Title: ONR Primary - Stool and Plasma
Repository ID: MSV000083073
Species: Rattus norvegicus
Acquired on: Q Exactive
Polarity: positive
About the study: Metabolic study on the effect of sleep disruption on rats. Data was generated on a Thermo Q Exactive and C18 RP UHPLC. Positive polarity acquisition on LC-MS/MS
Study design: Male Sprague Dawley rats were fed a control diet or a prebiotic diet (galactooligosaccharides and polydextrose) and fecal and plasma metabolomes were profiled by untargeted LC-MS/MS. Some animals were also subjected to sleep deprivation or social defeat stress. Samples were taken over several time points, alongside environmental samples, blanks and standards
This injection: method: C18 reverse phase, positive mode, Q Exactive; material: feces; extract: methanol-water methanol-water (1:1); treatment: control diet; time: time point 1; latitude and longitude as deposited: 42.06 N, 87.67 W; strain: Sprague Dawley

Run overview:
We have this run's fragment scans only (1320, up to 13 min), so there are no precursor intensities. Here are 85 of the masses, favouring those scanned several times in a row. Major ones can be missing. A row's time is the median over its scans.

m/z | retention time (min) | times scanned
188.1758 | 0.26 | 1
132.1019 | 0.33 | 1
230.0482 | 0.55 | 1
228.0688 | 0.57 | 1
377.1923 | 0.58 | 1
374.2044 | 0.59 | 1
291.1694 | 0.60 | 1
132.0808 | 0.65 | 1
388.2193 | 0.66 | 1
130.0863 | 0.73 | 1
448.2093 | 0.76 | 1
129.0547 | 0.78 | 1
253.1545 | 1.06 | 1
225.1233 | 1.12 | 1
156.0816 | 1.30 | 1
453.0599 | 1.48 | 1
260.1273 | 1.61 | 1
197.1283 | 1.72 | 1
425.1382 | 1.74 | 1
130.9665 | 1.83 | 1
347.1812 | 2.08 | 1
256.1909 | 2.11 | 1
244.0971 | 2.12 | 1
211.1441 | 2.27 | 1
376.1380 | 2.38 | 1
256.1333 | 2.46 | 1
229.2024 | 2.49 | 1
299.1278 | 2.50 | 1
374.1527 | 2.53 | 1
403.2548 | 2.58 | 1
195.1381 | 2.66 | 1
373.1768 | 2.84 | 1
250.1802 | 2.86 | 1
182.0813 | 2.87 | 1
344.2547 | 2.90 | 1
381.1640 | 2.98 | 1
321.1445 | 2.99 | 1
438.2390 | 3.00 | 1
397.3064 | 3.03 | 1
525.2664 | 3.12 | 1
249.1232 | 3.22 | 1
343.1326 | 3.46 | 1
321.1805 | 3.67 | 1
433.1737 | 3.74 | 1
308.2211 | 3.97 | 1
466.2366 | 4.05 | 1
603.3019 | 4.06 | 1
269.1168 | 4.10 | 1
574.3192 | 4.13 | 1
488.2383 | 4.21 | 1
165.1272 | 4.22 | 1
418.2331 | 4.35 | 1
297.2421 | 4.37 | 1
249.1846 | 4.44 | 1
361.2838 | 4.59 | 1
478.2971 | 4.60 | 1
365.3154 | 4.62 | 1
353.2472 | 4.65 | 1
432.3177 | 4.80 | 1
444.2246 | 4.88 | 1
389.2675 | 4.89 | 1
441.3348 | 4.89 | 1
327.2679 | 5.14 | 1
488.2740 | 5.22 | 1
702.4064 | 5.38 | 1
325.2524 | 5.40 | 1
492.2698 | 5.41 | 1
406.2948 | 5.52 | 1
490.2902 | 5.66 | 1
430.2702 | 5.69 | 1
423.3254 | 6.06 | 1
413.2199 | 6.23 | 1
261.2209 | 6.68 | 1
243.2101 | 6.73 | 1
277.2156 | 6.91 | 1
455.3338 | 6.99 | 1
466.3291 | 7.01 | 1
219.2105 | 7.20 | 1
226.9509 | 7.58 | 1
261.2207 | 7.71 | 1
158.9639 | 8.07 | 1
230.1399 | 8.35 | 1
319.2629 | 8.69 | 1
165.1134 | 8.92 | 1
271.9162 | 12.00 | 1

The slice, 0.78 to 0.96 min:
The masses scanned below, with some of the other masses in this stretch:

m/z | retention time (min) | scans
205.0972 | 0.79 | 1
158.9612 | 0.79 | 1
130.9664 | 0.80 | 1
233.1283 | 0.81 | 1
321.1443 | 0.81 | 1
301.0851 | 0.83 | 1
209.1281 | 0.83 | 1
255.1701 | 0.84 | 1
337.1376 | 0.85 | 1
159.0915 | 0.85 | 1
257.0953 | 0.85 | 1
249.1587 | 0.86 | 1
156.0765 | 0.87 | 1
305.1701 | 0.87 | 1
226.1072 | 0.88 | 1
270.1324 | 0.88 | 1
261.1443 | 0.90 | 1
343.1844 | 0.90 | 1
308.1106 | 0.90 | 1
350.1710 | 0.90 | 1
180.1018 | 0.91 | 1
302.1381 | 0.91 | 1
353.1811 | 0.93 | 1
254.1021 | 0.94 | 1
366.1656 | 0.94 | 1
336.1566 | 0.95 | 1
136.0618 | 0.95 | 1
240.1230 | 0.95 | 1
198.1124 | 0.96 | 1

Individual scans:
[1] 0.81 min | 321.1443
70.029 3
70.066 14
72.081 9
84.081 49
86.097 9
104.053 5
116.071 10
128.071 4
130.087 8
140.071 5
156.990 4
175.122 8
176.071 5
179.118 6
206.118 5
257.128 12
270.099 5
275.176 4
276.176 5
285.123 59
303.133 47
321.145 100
Likely formula C16H20N2O5 ([M+H]+, ion C16H21N2O5+).
Candidates for C16H20N2O5 [M+H]+, with the chance of each:
- Cc1ncc(CO)c(Cc2nc(C)c(O)c(CO)c2CO)c1O 33%
- CC1=C(O)C(=CO)C(CO)=CN1Cc1cnc(C)c(O)c1CO 13%
- Cc1ncc(CO)c(CO)c1Oc1c(C)ncc(CO)c1CO 8%
- Cc1ncc(Cc2nc(C)c(O)c(CO)c2CO)c(CO)c1O 4%
- Cc1ncc(COCc2c(CO)cnc(C)c2O)c(CO)c1O 3%
- not listed 39%
Peaks:
- 70.029 = C3H4NO+
- 70.066 = C4H8N+
- 72.081 = C4H10N+
- 84.081 = C5H10N+
- 86.097 = C5H12N+
- 116.071 = C5H10NO2+
- 128.071 = C6H10NO2+
- 130.087 = C6H12NO2+
- 140.071 = C7H10NO2+
- 176.071 = C10H10NO2+
- 179.118 = C10H15N2O+
- 206.118 = C12H16NO2+
- 257.128 = C15H17N2O2+ (CH2O2 + H2O lost)
- 285.123 = C16H17N2O3+ (2 H2O lost)
- 303.133 = C16H19N2O4+ (H2O lost)
- 321.145 = precursor

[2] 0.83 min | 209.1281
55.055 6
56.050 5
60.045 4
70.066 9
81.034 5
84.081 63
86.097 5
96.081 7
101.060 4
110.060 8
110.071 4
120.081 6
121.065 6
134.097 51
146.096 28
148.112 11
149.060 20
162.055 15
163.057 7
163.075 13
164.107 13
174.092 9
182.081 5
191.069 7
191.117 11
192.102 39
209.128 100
The ion is C11H17N2O2+.
Peaks:
- 55.055 = C4H7+
- 56.050 = C3H6N+
- 60.045 = C2H6NO+
- 70.066 = C4H8N+
- 81.034 = C5H5O+
- 84.081 = C5H10N+
- 86.097 = C5H12N+
- 96.081 = C6H10N+
- 101.060 = C5H9O2+
- 110.060 = C6H8NO+ (C5H9NO lost)
- 120.081 = C8H10N+ (C3H7NO2 lost)
- 121.065 = C8H9O+ (C3H8N2O lost)
- 134.097 = C9H12N+ (C2H5NO2 lost)
- 146.096 = C10H12N+ (CH5NO2 lost)
- 148.112 = C10H14N+ (CH3NO2 lost)
- 149.060 = C9H9O2+ (C2H8N2 lost)
- 163.075 = C10H11O2+ (CH6N2 lost)
- 164.107 = C10H14NO+ (CH3NO lost)
- 174.092 = C11H12NO+ (H2O + NH3 lost)
- 191.117 = C11H15N2O+ (H2O lost)
- 192.102 = C11H14NO2+ (NH3 lost)
- 209.128 = precursor

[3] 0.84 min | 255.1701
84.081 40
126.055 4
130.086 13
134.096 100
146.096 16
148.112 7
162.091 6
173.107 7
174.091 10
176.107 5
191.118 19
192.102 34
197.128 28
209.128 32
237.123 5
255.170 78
Likely formula C13H22N2O3 ([M+H]+, ion C13H23N2O3+). A better scan would help confirm this.
Peaks:
- 84.081 = C5H10N+
- 126.055 = C6H8NO2+
- 130.086 = C6H12NO2+
- 134.096 = C9H12N+
- 146.096 = C10H12N+
- 148.112 = C10H14N+
- 162.091 = C10H12NO+
- 173.107 = C11H13N2+
- 174.091 = C11H12NO+
- 176.107 = C11H14NO+
- 191.118 = C11H15N2O+
- 192.102 = C11H14NO2+
- 197.128 = C10H17N2O2+ (C3H6O lost)
- 209.128 = C11H17N2O2+ (C2H6O lost)
- 255.170 = precursor

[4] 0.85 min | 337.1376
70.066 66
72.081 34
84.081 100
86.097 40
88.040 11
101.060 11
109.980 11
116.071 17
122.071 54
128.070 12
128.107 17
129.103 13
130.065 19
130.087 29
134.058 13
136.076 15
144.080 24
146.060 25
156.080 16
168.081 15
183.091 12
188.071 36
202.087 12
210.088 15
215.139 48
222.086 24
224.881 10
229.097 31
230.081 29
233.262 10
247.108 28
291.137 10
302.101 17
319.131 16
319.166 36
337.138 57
Neutral losses: H2O + NH3 to 302.101, C8H13NO5 to 134.058. Fragments with one fitting formula: 156.080 C11H10N+, 144.080 C10H10N+, 136.076 C8H10NO+, 130.087 C6H12NO2+, 130.065 C9H8N+, 129.103 C6H13N2O+, 122.071 C6H8N3+, 116.071 C5H10NO2+, 101.060 C5H9O2+, 88.040 C3H6NO2+, 86.097 C5H12N+, 84.081 C5H10N+, 72.081 C4H10N+, 70.066 C4H8N+. Possible markers: 130.065 (indole methylene), 86.097 (leucine or isoleucine immonium), 84.081 (lysine or pipecolate immonium).

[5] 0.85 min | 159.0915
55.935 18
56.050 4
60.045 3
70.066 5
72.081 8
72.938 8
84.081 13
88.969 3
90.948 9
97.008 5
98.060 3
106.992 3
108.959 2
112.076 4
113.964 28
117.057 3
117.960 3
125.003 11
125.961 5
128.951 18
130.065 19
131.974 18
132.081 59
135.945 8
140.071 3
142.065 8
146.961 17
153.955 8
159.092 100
The ion is C10H11N2+.

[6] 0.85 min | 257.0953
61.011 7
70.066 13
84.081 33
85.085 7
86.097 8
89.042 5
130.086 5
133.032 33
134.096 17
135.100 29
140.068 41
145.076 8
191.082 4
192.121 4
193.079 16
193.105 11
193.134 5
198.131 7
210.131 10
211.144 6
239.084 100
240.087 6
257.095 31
Neutral losses: H2O to 239.084, CH2O2 + H2O to 193.079. Fragments with one fitting formula: 134.096 C9H12N+, 86.097 C5H12N+, 84.081 C5H10N+, 70.066 C4H8N+. Possible markers: 84.081 (lysine or pipecolate immonium).

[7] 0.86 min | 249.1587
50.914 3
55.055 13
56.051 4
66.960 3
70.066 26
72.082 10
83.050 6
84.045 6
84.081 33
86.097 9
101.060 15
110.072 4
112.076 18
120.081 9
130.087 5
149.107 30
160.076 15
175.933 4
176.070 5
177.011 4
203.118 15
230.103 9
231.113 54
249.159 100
Neutral losses: C2H6O to 203.118. Fragments with one fitting formula: 149.107 C9H13N2+, 130.087 C6H12NO2+, 120.081 C8H10N+, 112.076 C6H10NO+, 101.060 C5H9O2+, 86.097 C5H12N+, 84.081 C5H10N+, 84.045 C4H6NO+, 83.050 C5H7O+, 72.082 C4H10N+, 70.066 C4H8N+, 55.055 C4H7+. Possible markers: 120.081 (phenylalanine immonium), 86.097 (leucine or isoleucine immonium), 84.081 (lysine or pipecolate immonium).

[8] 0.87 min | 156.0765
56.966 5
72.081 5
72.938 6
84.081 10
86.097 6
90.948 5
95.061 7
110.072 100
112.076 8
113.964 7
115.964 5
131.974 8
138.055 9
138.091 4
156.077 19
Likely histidine, NC(Cc1c[nH]cn1)C(=O)O (C6H9N3O2, [M+H]+). Class: Carboxylic acids and derivatives.
Candidates for C6H9N3O2 [M+H]+, with the chance of each:
- histidine, NC(Cc1c[nH]cn1)C(=O)O 88%
- not listed 12%
Peaks:
- 72.081 = C4H10N+ (C2N2O2 lost)
- 84.081 = C5H10N+ (CN2O2 lost)
- 95.061 = C5H7N2+ (CH3NO2 lost)
- 110.072 = C5H8N3+ histidine immonium
- 156.077 = precursor

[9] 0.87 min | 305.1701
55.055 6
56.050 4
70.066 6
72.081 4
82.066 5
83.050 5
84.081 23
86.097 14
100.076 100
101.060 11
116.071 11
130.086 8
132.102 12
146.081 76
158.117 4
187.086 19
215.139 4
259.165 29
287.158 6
Likely formula C13H24N2O6 ([M+H]+, ion C13H25N2O6+). Class: Carboxylic acids and derivatives.
Candidates for C13H24N2O6 [M+H]+, with the chance of each:
- CCC(C)C(NC(=O)C(NC(C)C(=O)O)C(C)O)C(=O)O (in silico) 5%
- CCC(C)C(NC(=O)C(C)NC(C(=O)O)C(C)O)C(=O)O (in silico) 5%
- not listed 90%
Peaks:
- 55.055 = C4H7+
- 56.050 = C3H6N+
- 70.066 = C4H8N+
- 72.081 = C4H10N+
- 82.066 = C5H8N+
- 83.050 = C5H7O+
- 84.081 = C5H10N+
- 86.097 = C5H12N+
- 100.076 = C5H10NO+
- 101.060 = C5H9O2+
- 116.071 = C5H10NO2+
- 130.086 = C6H12NO2+
- 132.102 = C6H14NO2+
- 146.081 = C6H12NO3+
- 158.117 = C8H16NO2+
- 187.086 = C11H11N2O+
- 215.139 = C10H19N2O3+ (C3H6O3 lost)
- 259.165 = C12H23N2O4+ (CH2O2 lost)

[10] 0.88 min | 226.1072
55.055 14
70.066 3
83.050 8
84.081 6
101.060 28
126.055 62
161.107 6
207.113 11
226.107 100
Likely formula C11H15NO4 ([M+H]+, ion C11H16NO4+).
Candidates for C11H15NO4 [M+H]+, with the chance of each:
- 5-(3-hydroxy-2-methyl-4-oxo-1-pyridinyl)pentanoic acid, Cc1c(O)c(=O)ccn1CCCCC(=O)O 17%
- not listed 83%
Peaks:
- 55.055 = C4H7+
- 70.066 = C4H8N+
- 83.050 = C5H7O+
- 84.081 = C5H10N+
- 101.060 = C5H9O2+
- 126.055 = C6H8NO2+
- 226.107 = precursor

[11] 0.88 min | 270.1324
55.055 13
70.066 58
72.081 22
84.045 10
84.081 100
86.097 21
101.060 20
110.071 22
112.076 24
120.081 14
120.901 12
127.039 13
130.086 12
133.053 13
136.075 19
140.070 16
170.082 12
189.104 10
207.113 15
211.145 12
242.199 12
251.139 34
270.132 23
Fragments with one fitting formula: 130.086 C6H12NO2+, 127.039 C6H7O3+, 120.081 C8H10N+, 112.076 C6H10NO+, 110.071 C5H8N3+, 101.060 C5H9O2+, 86.097 C5H12N+, 84.081 C5H10N+, 84.045 C4H6NO+, 72.081 C4H10N+, 70.066 C4H8N+, 55.055 C4H7+. Possible markers: 110.071 (histidine immonium), 86.097 (leucine or isoleucine immonium), 84.081 (lysine or pipecolate immonium).

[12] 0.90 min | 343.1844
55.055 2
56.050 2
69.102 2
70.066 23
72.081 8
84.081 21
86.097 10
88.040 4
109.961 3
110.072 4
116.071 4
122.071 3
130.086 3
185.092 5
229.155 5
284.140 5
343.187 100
Fragments with one fitting formula: 130.086 C6H12NO2+, 122.071 C6H8N3+, 116.071 C5H10NO2+, 88.040 C3H6NO2+, 86.097 C5H12N+, 84.081 C5H10N+, 72.081 C4H10N+, 70.066 C4H8N+, 55.055 C4H7+. Possible markers: 86.097 (leucine or isoleucine immonium), 84.081 (lysine or pipecolate immonium), 70.066 (proline immonium). Tentative formulas, best first: C16H27N2O6+ 0.14.

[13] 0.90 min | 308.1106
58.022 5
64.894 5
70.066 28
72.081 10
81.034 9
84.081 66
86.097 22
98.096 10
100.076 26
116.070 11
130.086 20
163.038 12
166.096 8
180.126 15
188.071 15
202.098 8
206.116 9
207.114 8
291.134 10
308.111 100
Tentative composition C13H19NNaO6+. Another ion of the same compound would help confirm this.
Peaks:
- 70.066 = C4H8N+
- 72.081 = C4H10N+
- 81.034 = C5H5O+
- 84.081 = C5H10N+
- 86.097 = C5H12N+
- 98.096 = C6H12N+
- 100.076 = C5H10NO+
- 116.070 = C5H10NO2+
- 130.086 = C6H12NO2+
- 163.038 = C9H7O3+
- 188.071 = C11H10NO2+
- 202.098 = C11H15NaO2+•
- 206.116 = C10H17NNaO2+
- 308.111 = precursor

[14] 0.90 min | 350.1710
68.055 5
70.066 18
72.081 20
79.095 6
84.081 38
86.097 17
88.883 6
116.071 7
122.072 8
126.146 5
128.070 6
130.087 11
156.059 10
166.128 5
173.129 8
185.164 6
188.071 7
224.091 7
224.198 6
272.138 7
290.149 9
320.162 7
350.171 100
Neutral losses: CH2O to 320.162. Fragments with one fitting formula: 173.129 C8H17N2O2+, 130.087 C6H12NO2+, 122.072 C6H8N3+, 116.071 C5H10NO2+, 86.097 C5H12N+, 84.081 C5H10N+, 72.081 C4H10N+, 70.066 C4H8N+. Possible markers: 86.097 (leucine or isoleucine immonium), 84.081 (lysine or pipecolate immonium), 70.066 (proline immonium). Tentative formulas, best first: C17H24N3O5+ 0.44.

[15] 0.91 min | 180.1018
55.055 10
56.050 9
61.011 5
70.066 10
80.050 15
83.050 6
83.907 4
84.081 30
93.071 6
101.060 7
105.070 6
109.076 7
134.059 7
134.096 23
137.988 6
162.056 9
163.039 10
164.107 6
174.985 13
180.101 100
Likely formula C10H13NO2 ([M+H]+, ion C10H14NO2+).
Peaks:
- 55.055 = C4H7+
- 56.050 = C3H6N+
- 70.066 = C4H8N+
- 80.050 = C5H6N+
- 83.050 = C5H7O+ (C5H7NO lost)
- 84.081 = C5H10N+ (C5H4O2 lost)
- 101.060 = C5H9O2+ (C5H5N lost)
- 105.070 = C8H9+ (C2H5NO2 lost)
- 134.059 = C8H8NO+ (C2H6O lost)
- 134.096 = C9H12N+ (CH2O2 lost)
- 180.101 = precursor

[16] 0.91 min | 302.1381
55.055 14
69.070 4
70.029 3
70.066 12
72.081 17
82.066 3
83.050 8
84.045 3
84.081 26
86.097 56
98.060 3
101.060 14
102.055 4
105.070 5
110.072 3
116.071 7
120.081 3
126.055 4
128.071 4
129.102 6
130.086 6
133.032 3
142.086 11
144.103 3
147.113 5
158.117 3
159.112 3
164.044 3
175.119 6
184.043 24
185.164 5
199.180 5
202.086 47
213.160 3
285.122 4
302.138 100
Tentative composition C17H20NO4+. This spectrum alone may not be enough to confirm it.
Peaks:
- 55.055 = C4H7+
- 69.070 = C5H9+
- 70.029 = C3H4NO+
- 70.066 = C4H8N+
- 72.081 = C4H10N+
- 82.066 = C5H8N+
- 83.050 = C5H7O+
- 84.045 = C4H6NO+
- 84.081 = C5H10N+
- 86.097 = C5H12N+
- 98.060 = C5H8NO+
- 101.060 = C5H9O2+
- 102.055 = C4H8NO2+
- 105.070 = C8H9+
- 116.071 = C5H10NO2+
- 120.081 = C8H10N+
- 126.055 = C6H8NO2+
- 128.071 = C6H10NO2+
- 130.086 = C6H12NO2+
- 142.086 = C7H12NO2+
- 144.103 = C7H14NO2+
- 202.086 = C12H12NO2+
- 302.138 = precursor

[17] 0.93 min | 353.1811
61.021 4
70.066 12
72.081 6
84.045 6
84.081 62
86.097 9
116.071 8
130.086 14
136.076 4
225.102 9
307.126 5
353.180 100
Fragments with one fitting formula: 136.076 C8H10NO+, 130.086 C6H12NO2+, 116.071 C5H10NO2+, 86.097 C5H12N+, 84.081 C5H10N+, 84.045 C4H6NO+, 72.081 C4H10N+, 70.066 C4H8N+. Possible markers: 84.081 (lysine or pipecolate immonium), 70.066 (proline immonium). Tentative formulas, best first: C16H25N4O5+ 0.49.

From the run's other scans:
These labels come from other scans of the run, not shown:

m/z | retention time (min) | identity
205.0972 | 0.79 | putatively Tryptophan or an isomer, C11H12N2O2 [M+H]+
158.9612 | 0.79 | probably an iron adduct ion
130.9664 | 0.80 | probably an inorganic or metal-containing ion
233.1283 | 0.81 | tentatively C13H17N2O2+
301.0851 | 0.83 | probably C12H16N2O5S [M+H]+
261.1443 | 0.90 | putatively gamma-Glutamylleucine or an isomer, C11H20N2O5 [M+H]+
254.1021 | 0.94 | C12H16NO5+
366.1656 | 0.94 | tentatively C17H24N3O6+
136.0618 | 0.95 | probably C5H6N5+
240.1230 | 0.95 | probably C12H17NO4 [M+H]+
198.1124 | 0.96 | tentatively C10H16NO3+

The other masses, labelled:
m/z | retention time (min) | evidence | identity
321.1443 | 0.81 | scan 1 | probably C16H20N2O5 [M+H]+
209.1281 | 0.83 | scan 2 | C11H17N2O2+
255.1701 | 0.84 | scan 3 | probably C13H22N2O3 [M+H]+
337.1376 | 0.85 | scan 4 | not assigned
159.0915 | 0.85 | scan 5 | probably C10H11N2+
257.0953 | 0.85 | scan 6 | not assigned
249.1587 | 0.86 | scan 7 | not assigned
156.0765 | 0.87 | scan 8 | likely histidine, C6H9N3O2 [M+H]+
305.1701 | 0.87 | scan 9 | probably C13H24N2O6 [M+H]+
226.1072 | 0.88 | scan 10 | probably C11H15NO4 [M+H]+
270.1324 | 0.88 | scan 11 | not assigned
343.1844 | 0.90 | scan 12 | not assigned
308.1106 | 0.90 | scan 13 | tentatively C13H19NNaO6+
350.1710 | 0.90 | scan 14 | not assigned
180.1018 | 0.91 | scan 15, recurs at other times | probably C10H13NO2 [M+H]+ (perhaps background, or a peak's tail)
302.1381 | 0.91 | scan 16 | tentatively C17H20NO4+
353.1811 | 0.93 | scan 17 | not assigned
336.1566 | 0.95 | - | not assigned